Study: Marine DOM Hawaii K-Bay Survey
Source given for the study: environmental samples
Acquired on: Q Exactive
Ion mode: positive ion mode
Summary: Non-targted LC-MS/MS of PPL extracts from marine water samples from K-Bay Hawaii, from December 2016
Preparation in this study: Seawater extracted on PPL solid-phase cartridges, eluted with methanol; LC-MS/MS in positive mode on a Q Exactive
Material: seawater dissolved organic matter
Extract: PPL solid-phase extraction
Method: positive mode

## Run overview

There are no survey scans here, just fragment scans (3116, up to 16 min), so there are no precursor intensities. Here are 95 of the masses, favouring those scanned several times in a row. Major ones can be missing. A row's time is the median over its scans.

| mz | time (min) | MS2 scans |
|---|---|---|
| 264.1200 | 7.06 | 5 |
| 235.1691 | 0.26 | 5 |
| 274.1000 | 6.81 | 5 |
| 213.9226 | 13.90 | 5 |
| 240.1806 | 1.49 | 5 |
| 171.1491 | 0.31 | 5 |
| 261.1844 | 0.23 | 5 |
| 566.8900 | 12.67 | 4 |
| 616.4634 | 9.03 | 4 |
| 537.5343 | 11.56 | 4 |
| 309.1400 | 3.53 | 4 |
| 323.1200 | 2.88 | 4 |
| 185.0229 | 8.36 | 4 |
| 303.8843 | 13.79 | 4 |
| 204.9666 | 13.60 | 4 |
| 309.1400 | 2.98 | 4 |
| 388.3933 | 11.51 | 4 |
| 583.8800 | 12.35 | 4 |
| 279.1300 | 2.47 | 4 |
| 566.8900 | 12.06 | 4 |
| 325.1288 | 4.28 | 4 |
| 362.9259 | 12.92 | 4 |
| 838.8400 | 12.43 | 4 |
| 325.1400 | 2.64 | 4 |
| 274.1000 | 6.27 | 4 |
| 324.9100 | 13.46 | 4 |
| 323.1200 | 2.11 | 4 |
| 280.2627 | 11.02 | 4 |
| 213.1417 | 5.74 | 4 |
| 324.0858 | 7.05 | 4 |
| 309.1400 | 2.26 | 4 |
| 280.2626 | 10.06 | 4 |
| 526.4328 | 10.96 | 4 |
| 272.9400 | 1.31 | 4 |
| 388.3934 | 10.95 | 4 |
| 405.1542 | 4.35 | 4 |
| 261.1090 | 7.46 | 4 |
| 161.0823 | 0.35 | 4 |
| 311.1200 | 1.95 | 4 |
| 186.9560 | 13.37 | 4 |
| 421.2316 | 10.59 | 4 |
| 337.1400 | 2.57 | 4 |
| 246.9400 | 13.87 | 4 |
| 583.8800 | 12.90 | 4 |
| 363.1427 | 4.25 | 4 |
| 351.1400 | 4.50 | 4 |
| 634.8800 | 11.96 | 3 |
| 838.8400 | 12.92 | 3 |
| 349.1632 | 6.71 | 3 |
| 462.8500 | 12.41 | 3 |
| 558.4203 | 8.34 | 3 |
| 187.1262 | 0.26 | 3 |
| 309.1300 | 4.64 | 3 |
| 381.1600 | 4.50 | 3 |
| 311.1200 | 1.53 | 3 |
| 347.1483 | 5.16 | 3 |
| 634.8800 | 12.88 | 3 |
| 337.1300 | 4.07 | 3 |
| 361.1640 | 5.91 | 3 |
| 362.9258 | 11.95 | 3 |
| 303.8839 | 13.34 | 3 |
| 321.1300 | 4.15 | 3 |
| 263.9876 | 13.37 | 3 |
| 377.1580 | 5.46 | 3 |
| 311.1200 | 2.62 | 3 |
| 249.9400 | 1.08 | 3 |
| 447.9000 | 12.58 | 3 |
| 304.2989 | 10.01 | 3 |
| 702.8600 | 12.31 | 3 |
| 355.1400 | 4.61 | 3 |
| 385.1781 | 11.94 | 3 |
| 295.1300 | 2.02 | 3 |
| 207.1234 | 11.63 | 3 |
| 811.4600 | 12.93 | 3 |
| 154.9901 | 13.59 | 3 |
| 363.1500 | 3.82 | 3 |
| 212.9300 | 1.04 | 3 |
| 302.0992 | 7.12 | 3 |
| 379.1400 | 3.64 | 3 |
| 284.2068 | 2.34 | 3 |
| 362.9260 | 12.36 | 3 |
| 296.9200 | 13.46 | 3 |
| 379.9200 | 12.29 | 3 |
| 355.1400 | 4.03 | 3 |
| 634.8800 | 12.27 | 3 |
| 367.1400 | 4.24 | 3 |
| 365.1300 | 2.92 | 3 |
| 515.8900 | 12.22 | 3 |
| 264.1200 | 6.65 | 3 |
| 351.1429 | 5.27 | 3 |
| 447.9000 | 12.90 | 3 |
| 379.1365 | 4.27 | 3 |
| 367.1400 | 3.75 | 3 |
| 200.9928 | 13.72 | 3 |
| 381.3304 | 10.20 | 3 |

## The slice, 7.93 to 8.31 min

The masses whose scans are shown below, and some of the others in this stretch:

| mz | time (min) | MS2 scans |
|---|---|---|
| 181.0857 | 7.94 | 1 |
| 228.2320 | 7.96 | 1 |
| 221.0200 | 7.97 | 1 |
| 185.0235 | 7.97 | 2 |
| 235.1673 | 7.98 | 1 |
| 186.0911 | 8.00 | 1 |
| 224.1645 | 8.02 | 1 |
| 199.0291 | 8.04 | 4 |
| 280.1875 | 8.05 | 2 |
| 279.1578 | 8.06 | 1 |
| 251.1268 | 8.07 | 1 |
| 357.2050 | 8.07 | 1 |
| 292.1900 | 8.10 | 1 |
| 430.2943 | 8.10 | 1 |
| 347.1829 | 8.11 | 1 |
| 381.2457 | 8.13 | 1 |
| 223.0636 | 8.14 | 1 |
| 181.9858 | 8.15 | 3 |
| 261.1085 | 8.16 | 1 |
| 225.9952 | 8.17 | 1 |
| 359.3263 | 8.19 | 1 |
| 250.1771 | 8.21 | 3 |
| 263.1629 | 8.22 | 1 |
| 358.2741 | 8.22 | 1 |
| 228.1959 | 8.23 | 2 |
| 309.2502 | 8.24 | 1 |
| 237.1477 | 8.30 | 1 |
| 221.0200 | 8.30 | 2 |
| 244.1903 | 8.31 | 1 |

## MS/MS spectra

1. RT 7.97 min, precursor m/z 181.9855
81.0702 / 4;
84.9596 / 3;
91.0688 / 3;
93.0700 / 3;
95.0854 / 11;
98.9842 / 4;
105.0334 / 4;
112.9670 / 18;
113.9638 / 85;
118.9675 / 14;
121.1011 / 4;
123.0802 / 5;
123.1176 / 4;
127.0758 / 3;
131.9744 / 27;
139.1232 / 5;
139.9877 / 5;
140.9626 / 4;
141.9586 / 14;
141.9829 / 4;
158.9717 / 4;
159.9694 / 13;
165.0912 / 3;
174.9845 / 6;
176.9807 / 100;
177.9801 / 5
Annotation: Likely inorganic or metal-containing ion.

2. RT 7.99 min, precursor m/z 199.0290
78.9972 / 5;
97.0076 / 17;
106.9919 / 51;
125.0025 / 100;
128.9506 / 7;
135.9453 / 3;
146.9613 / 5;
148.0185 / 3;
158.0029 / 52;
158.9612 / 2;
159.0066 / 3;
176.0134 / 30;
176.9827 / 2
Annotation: Reads as iron adduct ion (FeC7H13NO2+). A better scan would help confirm this.

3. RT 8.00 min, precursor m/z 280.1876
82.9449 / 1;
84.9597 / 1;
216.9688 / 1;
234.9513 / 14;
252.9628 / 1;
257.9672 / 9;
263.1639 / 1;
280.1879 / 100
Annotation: Likely inorganic or metal-containing ion.

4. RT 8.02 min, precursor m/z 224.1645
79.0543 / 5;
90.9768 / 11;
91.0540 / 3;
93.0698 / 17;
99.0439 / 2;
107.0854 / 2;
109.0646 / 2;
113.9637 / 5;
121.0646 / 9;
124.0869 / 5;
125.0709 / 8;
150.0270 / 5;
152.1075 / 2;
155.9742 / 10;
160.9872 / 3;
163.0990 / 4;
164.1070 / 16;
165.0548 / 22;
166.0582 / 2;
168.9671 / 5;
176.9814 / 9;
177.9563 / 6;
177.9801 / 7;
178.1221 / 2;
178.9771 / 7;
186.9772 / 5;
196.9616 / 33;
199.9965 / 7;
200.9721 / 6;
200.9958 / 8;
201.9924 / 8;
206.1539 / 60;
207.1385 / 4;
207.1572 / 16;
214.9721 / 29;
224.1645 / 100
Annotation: Composition C13H22NO2+; not identified further.

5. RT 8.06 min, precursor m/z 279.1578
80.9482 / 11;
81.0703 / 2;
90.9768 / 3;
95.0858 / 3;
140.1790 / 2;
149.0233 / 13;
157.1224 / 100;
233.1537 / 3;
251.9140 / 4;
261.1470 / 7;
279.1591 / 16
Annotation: Tentative composition C16H23O4+.
Possible structures for C16H22O4 [M+H]+ (probability): 2,2,4-trimethyl-4-phenoxycarbonylhexanoic acid, CCC(C)(CC(C)(C)C(=O)O)C(=O)Oc1ccccc1: 11%; something else: 89%
Annotated peaks: 279.1591 C16H23O4+ precursor; 157.1224 C9H17O2+; 149.0233 C8H5O3+

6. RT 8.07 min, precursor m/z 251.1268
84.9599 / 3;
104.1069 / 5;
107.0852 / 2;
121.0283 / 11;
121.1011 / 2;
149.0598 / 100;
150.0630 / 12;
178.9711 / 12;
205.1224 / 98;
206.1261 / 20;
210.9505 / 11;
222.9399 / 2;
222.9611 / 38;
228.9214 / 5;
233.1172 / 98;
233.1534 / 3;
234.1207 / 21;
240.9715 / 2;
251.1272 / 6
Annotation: Tentative composition C14H19O4+. Possibly formed in the source.
Annotated peaks: 251.1272 C14H19O4+ precursor; 233.1172 C14H17O3+ (loss of H2O); 205.1224 C13H17O2+ (loss of CH2O2); 149.0598 C9H9O2+; 121.0283 C7H5O2+

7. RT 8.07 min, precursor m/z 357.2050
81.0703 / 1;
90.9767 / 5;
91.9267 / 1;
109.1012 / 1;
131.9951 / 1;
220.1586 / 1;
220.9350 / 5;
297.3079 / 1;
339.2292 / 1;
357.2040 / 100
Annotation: Tentative composition C20H30NaO4+. Another ion of the same compound would help confirm this.

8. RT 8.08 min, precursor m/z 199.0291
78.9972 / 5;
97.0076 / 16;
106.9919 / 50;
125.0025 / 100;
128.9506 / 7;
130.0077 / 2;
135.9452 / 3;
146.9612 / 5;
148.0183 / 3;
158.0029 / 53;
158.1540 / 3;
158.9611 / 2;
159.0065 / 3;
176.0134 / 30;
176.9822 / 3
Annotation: Reads as iron adduct ion (FeC7H13NO2+). A better scan would help confirm this.

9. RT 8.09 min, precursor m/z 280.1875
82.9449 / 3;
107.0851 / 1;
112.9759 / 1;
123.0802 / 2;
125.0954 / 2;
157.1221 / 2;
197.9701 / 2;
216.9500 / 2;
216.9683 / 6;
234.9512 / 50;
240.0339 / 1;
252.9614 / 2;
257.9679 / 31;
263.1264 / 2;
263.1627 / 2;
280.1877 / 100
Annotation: Likely inorganic or metal-containing ion.

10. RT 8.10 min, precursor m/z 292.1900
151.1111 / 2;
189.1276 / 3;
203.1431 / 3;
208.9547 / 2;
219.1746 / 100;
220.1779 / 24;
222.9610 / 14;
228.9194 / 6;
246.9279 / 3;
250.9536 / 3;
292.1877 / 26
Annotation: Tentative composition C17H26NO3+.
Annotated peaks: 292.1877 C17H26NO3+ precursor; 219.1746 C15H23O+ (loss of C2H3NO2)

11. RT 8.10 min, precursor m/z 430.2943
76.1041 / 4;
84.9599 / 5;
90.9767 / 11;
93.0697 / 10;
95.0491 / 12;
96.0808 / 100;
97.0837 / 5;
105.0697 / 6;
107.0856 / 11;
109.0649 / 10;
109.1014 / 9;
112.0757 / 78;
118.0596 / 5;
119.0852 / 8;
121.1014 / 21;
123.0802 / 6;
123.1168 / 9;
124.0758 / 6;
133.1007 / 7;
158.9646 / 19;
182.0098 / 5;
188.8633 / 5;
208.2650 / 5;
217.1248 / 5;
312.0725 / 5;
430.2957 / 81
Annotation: Composition C26H40NO4+; not identified further. A better scan would help confirm this.
Annotated peaks: 430.2957 C26H40NO4+ precursor; 133.1007 C10H13+; 124.0758 C7H10NO+; 123.1168 C9H15+; 123.0802 C8H11O+; 121.1014 C9H13+; 119.0852 C9H11+; 112.0757 C6H10NO+; 109.1014 C8H13+; 109.0649 C7H9O+; 107.0856 C8H11+; 105.0697 C8H9+; 96.0808 C6H10N+; 95.0491 C6H7O+; 93.0697 C7H9+

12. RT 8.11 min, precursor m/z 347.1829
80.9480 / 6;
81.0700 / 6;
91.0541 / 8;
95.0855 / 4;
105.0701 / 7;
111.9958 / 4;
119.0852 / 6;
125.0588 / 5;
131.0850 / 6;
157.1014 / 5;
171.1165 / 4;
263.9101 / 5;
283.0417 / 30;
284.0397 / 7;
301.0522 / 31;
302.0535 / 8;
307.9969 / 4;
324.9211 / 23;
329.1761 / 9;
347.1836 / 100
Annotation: Composition C20H27O5+; not identified further. A better scan would help confirm this.

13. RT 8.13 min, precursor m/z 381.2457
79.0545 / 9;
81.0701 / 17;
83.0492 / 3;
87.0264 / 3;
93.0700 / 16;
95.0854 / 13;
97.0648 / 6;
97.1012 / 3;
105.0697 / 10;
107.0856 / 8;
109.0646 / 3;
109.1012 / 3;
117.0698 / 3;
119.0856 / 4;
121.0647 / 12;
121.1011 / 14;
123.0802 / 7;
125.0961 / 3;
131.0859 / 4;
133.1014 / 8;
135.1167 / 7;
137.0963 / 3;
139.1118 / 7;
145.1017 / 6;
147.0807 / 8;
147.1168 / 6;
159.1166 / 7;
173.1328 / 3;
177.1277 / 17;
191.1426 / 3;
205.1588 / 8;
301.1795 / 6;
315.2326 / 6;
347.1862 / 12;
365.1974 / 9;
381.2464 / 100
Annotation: Tentative formulas, best first: C22H37O3S+, score 0.26. By mass alone: 173.1328 C13H17+, 159.1166 C12H15+, 147.1168 C11H15+, 145.1017 C11H13+, 139.1118 C9H15O+, 137.0963 C9H13O+, 135.1167 C10H15+, 133.1014 C10H13+, 131.0859 C10H11+, 125.0961 C8H13O+, 121.1011 C9H13+, 119.0856 C9H11+, 117.0698 C9H9+, 109.1012 C8H13+, 107.0856 C8H11+, 105.0697 C8H9+, 97.1012 C7H13+, 97.0648 C6H9O+, 95.0854 C7H11+, 93.0700 C7H9+, 83.0492 C5H7O+, 81.0701 C6H9+, 79.0545 C6H7+.

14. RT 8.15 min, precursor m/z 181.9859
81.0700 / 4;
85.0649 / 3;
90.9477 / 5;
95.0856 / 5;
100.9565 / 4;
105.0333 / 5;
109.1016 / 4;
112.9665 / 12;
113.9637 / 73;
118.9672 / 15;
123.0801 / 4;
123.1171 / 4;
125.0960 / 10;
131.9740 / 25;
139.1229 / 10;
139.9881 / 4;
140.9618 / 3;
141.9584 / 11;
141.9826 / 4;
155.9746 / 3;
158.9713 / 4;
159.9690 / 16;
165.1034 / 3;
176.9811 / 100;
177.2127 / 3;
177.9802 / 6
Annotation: Likely inorganic or metal-containing ion.

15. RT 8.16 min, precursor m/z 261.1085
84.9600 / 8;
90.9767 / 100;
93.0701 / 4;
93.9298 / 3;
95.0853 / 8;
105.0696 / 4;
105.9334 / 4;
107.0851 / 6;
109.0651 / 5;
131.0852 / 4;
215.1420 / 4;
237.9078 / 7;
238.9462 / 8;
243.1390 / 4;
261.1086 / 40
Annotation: Likely inorganic or metal-containing ion.

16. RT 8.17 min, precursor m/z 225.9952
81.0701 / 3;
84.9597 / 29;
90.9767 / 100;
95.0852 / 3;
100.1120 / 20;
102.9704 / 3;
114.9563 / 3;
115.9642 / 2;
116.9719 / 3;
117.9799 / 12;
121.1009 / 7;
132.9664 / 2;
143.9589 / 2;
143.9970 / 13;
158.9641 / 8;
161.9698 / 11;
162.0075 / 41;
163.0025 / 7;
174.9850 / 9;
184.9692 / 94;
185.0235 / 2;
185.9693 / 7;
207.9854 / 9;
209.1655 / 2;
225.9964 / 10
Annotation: Likely inorganic or metal-containing ion.

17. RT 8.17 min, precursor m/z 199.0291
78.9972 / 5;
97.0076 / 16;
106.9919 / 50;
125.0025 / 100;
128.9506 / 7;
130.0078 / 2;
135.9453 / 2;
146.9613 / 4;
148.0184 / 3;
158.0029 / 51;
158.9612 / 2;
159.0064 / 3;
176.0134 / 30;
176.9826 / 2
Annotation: Reads as iron adduct ion (FeC7H13NO2+). A better scan would help confirm this.

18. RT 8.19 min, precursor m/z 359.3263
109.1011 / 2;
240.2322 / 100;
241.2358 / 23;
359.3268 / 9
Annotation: [M]+ of C20H43N2O3; probably CCCCCCCCCCCC(=O)NCCC[N+](C)(C)CC(O)CO or a near isomer. Likely class: Fatty Acyls.
Annotated peaks: 359.3268 C20H43N2O3+ precursor; 240.2322 C15H30NO+

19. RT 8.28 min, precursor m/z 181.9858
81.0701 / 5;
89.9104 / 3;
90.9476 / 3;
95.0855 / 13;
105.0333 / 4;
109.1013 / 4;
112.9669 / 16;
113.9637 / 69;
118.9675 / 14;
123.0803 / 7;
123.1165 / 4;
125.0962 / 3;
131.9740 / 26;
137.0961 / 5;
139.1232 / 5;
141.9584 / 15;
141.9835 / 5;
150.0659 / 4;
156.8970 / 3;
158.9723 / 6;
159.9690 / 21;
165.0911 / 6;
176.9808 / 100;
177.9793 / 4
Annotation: Likely inorganic or metal-containing ion.

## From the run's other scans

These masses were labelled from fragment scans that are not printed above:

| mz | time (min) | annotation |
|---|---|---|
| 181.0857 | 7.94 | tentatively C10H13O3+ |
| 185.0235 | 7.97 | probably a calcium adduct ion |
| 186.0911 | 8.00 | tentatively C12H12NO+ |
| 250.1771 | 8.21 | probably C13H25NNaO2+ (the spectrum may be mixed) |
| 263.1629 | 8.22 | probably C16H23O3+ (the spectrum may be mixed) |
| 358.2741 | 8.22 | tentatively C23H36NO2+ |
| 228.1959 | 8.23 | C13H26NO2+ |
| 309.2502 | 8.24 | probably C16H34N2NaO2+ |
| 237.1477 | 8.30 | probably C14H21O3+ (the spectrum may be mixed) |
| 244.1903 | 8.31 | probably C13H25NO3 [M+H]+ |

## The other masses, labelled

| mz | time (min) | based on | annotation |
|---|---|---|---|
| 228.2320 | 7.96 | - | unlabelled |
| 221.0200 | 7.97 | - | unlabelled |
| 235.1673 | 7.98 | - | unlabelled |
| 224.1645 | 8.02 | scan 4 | probably C13H22NO2+ |
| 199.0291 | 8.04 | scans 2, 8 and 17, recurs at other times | probably an iron adduct ion (perhaps background, or a peak's tail) |
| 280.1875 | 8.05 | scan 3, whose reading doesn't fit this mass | unlabelled |
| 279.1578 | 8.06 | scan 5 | tentatively C16H23O4+ |
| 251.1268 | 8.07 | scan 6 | tentatively C14H19O4+ |
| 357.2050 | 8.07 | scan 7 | tentatively C20H30NaO4+ |
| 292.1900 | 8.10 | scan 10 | tentatively C17H26NO3+ |
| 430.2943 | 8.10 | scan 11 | probably C26H40NO4+ |
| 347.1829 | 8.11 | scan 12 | probably C20H27O5+ |
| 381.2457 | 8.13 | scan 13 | unlabelled |
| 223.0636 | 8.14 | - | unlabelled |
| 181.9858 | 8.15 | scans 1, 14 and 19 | probably an inorganic or metal-containing ion |
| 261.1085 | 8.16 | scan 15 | probably an inorganic or metal-containing ion |
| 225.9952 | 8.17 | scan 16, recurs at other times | probably an inorganic or metal-containing ion (perhaps background, or a peak's tail) |
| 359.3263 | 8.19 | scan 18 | likely CCCCCCCCCCCC(=O)NCCC[N+](C)(C)CC(O)CO or an isomer, C20H43N2O3 [M]+, usually a lab contaminant |
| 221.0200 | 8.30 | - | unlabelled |